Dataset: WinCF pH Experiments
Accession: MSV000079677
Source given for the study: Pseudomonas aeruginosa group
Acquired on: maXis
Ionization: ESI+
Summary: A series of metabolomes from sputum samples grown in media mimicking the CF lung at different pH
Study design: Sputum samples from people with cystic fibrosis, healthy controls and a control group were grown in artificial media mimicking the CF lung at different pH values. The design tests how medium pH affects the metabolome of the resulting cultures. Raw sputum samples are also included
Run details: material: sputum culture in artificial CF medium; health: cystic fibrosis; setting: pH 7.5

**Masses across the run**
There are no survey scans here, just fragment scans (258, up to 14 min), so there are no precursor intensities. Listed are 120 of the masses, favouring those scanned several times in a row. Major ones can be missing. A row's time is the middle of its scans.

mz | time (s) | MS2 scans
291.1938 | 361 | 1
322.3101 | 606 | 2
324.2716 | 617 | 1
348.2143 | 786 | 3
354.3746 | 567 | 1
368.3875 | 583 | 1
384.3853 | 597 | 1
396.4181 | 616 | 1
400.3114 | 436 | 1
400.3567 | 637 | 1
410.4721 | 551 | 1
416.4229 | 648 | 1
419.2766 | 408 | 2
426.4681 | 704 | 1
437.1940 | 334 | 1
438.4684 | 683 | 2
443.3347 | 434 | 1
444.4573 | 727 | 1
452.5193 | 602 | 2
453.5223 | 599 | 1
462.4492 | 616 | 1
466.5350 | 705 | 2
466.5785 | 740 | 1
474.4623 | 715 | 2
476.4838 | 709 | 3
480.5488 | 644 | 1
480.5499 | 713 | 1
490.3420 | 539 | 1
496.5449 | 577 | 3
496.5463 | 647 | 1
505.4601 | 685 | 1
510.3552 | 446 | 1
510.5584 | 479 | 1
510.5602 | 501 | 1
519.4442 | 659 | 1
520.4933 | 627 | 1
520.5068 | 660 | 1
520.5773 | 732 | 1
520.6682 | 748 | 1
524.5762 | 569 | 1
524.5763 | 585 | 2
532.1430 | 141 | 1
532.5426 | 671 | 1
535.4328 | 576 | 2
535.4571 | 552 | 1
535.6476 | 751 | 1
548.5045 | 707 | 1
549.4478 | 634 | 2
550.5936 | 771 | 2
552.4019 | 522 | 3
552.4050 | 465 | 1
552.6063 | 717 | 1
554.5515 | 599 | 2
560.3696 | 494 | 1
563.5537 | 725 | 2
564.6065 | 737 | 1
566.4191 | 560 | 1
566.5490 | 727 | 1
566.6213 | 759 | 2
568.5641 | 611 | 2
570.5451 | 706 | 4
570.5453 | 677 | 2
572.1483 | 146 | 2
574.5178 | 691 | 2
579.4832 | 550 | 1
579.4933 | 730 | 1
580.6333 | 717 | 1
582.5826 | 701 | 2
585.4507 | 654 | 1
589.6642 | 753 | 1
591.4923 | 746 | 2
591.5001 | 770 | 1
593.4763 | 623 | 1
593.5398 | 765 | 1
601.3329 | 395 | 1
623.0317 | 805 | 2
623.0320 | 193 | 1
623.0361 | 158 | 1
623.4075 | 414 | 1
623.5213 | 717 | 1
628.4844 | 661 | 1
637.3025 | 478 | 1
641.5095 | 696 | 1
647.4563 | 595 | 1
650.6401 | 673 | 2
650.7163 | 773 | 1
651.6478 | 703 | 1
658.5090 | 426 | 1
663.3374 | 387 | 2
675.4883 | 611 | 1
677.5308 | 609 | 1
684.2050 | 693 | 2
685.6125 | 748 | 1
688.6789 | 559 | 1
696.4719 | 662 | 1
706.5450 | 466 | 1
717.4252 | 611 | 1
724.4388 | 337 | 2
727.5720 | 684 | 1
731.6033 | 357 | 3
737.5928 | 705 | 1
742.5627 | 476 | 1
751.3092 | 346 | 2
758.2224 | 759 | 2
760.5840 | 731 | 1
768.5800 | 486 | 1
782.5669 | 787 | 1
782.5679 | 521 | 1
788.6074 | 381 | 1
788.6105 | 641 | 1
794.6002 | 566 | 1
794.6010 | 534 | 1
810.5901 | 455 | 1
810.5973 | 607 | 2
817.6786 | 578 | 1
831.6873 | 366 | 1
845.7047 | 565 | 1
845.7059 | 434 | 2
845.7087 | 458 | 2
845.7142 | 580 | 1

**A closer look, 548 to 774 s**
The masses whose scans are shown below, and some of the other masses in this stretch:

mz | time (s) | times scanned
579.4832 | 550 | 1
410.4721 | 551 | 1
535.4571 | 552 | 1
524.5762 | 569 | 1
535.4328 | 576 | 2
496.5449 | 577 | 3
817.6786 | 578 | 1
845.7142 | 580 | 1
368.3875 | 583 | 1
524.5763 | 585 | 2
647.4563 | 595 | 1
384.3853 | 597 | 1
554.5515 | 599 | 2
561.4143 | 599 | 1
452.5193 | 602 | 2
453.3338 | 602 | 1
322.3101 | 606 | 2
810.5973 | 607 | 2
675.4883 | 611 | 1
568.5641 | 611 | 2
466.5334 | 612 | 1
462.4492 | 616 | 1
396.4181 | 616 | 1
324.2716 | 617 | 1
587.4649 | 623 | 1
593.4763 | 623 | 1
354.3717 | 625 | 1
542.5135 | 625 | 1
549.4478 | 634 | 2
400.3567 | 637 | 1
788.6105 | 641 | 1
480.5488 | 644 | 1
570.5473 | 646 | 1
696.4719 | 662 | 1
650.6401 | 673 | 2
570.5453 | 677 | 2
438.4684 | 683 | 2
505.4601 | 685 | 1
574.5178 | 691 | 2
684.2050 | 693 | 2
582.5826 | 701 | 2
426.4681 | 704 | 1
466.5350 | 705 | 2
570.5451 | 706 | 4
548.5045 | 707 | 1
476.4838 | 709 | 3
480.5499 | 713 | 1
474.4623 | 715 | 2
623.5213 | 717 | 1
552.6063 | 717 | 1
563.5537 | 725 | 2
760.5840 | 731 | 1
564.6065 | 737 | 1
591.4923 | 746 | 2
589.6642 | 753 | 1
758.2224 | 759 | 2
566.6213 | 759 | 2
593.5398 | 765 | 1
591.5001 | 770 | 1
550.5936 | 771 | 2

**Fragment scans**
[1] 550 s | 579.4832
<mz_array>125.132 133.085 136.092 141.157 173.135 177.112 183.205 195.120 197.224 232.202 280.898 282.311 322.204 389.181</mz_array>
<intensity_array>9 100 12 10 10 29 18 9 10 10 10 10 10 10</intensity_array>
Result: Ion formula probably C32H67O8+.
Assigned peaks:
  125.132 = C9H17+
Candidates for C32H66O8 [M+H]+, with the chance of each:
  CCCCCCCCCCCCCCCCCCOCCOCCOCCOCCOCCOCCOCCO (37%)
  CCCCCCCCCCCCCOCCOCCOCCOCCOCCOCCOCCOCC(C)CC (4%)
  CCCCCCCCCCCCCCCOCCOCCOCCOCCOCCOCCOCCOC(C)C (3%)
  other (56%)

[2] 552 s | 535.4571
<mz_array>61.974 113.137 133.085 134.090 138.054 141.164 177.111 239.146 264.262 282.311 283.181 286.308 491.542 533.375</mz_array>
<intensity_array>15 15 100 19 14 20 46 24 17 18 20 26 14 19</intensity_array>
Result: Ion formula probably C30H63O7+. Some main peaks are unassigned, so the spectrum may be mixed.

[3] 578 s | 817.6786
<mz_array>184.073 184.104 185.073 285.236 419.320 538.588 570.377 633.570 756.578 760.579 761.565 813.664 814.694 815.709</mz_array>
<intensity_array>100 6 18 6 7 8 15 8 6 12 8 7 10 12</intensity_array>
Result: Tentatively the lipid PC O-38:2 (C46H90NO7P, [M+NH4]+).
Assigned peaks:
  184.073 = C5H15NO4P+
  538.588 = C36H76NO+
  633.570 = C36H78N2O4P+

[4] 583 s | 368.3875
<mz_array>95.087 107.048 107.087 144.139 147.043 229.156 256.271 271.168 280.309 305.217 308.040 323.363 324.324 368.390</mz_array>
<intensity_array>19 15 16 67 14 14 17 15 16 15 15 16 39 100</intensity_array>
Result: Ion formula probably C24H50NO+. A better scan would help confirm this.

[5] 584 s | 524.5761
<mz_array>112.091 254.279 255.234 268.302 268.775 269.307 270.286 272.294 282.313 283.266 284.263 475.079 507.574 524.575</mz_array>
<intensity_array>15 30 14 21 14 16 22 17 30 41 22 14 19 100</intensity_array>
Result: Ion formula probably C35H74NO+. Some main peaks are unassigned, so the spectrum may be mixed.

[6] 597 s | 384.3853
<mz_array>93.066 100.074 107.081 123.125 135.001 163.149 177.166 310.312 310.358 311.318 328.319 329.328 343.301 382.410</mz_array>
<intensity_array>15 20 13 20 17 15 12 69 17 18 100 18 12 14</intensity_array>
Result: Ion formula probably C24H50NO2+.
Assigned peaks:
  163.149 = C12H19+
  310.312 = C20H40NO+ (C4H10O lost)
  328.319 = C20H42NO2+ (C4H8 lost)

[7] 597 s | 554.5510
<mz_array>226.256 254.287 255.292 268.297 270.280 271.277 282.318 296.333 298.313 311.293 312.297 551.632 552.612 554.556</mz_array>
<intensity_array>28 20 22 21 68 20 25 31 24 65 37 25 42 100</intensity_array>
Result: Unassigned.

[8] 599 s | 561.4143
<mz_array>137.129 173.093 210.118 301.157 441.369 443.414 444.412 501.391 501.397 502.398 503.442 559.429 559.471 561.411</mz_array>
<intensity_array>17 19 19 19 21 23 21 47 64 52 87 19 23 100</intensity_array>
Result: Mass differences fit C2H4O2 to 501.391.

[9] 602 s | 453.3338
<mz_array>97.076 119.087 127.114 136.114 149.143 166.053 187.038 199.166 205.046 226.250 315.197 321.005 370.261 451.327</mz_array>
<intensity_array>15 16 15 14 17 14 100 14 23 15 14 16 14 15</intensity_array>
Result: Ion formula probably C30H45O3+. A better scan would help confirm this.

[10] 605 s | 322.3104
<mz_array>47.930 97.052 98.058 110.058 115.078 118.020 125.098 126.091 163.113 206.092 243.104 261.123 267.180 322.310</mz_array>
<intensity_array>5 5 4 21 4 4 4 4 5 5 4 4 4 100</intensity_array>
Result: Ion formula probably C21H40NO+.

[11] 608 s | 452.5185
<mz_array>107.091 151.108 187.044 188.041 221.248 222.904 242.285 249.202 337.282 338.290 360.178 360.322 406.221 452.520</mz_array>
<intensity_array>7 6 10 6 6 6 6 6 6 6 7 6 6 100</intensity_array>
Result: Ion formula probably C31H66N+.

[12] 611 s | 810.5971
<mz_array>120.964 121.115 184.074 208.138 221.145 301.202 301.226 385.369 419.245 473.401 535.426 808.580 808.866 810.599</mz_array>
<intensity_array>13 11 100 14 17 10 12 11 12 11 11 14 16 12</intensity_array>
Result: Tentatively the lipid PC 38:4 (C46H84NO8P, [M+H]+).
Assigned peaks:
  184.074 = C5H15NO4P+
  301.202 = C16H29O5+
  385.369 = C24H49O3+
  473.401 = C31H53O3+
  535.426 = C33H60O3P+
  810.599 = C46H85NO8P+ (precursor)

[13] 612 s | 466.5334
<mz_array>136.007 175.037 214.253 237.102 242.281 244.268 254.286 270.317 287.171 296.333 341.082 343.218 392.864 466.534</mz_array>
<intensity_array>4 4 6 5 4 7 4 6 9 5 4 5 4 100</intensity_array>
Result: Ion formula probably C32H68N+.

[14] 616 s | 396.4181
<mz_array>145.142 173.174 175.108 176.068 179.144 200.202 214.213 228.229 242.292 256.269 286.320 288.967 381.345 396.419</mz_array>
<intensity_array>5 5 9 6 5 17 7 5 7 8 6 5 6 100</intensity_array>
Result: Ion formula probably C26H54NO+. A better scan would help confirm this.

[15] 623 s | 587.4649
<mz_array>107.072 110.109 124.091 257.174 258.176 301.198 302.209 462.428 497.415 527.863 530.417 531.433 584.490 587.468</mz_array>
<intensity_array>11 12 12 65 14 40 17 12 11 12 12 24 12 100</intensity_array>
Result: Unassigned.

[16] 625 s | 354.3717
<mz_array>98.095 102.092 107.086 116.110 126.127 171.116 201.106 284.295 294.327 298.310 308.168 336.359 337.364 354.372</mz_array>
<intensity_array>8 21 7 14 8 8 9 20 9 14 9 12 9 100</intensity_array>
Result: Ion formula probably C23H48NO+. A better scan would help confirm this.

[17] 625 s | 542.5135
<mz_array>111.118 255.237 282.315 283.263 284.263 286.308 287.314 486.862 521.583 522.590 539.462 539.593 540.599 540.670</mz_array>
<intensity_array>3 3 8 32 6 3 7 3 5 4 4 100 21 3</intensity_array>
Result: Ion formula probably C33H68NO4+. Some main peaks are unassigned, so the spectrum may be mixed.

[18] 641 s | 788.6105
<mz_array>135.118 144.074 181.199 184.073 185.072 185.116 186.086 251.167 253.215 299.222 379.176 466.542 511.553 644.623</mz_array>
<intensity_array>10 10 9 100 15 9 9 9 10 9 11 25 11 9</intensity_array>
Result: Ion formula probably C44H87NO8P+. Class: Glycerophospholipids. A better scan would help confirm this.
Assigned peaks:
  184.073 = C5H15NO4P+
  185.116 = C10H17O3+
  253.215 = C16H29O2+
  299.222 = C17H31O4+

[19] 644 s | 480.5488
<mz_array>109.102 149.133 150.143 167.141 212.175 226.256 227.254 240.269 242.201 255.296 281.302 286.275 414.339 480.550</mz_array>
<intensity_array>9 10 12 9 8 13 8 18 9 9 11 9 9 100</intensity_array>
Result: Ion formula probably C33H70N+. A better scan would help confirm this.

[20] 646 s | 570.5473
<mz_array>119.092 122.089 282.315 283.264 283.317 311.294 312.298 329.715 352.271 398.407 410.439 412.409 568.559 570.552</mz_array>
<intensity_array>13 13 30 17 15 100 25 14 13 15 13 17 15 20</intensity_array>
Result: Candidate ion formulas, none certain: C35H72NO4+ 0.22.

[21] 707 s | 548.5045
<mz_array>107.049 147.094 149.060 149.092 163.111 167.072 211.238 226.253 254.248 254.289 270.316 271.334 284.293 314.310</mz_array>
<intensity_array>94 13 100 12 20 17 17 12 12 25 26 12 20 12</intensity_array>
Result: Ion formula probably C35H66NO3+.
Assigned peaks:
  107.049 = C7H7O+
  149.060 = C9H9O2+
  163.111 = C11H15O+
  226.253 = C15H32N+
  254.248 = C16H32NO+
  270.316 = C18H40N+
  284.293 = C18H38NO+

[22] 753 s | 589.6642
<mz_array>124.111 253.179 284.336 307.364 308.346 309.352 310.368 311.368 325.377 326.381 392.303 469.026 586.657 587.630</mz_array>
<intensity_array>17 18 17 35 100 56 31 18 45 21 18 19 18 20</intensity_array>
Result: Ion formula probably C42H85+. Some main peaks are unassigned, so the spectrum may be mixed.

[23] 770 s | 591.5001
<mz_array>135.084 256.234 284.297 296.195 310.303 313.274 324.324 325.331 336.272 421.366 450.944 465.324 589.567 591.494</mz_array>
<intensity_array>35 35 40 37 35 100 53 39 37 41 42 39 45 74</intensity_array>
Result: Ion formula probably C37H67O5+. Some main peaks are unassigned, so the spectrum may be mixed.

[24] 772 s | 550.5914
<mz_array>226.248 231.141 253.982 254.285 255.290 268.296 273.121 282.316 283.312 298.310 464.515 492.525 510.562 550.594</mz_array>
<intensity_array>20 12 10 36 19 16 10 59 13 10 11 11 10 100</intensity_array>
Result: Ion formula probably C37H76NO+.

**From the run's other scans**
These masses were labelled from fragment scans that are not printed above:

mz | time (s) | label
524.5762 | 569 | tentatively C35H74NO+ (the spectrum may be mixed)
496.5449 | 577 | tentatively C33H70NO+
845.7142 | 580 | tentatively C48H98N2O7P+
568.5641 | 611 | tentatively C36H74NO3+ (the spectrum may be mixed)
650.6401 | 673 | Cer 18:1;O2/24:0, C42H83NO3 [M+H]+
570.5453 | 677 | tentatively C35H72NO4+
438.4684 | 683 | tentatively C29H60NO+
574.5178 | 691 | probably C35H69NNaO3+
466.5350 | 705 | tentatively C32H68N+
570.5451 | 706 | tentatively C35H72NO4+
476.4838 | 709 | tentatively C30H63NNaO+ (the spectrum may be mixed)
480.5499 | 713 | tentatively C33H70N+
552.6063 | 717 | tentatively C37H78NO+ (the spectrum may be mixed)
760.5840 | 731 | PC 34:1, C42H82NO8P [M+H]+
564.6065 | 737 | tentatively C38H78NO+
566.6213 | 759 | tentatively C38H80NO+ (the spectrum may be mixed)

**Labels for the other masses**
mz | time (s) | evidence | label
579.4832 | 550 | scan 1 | tentatively C32H67O8+
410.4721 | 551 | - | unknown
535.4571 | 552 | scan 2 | tentatively C30H63O7+ (the spectrum may be mixed)
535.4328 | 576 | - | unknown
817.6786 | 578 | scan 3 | tentatively PC O-38:2, C46H90NO7P [M+NH4]+
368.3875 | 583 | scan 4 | tentatively C24H50NO+
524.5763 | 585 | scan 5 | tentatively C35H74NO+ (the spectrum may be mixed)
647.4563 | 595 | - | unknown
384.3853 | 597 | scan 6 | tentatively C24H50NO2+
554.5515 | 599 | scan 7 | unknown
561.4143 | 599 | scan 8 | unknown
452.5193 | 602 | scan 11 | tentatively C31H66N+
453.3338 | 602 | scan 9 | tentatively C30H45O3+
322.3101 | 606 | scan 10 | tentatively C21H40NO+
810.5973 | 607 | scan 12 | tentatively PC 38:4, C46H84NO8P [M+H]+
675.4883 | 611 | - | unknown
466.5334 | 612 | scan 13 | tentatively C32H68N+
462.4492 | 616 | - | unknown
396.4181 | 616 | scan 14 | tentatively C26H54NO+
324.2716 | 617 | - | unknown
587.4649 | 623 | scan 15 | unknown
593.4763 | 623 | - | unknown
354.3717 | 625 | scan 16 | tentatively C23H48NO+
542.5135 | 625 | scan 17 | tentatively C33H68NO4+ (the spectrum may be mixed)
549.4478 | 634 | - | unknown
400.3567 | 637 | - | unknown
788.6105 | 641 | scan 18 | tentatively C44H87NO8P+
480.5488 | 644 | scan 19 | tentatively C33H70N+
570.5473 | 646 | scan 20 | unknown
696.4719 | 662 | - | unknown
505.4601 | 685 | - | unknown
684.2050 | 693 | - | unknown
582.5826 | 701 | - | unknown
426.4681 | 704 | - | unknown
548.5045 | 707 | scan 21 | tentatively C35H66NO3+
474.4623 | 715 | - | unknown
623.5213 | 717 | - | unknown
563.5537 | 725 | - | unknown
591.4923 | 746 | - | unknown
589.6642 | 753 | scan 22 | tentatively C42H85+ (the spectrum may be mixed)
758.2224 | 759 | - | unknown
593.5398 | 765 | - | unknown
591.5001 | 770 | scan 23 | tentatively C37H67O5+ (the spectrum may be mixed)
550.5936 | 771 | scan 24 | tentatively C37H76NO+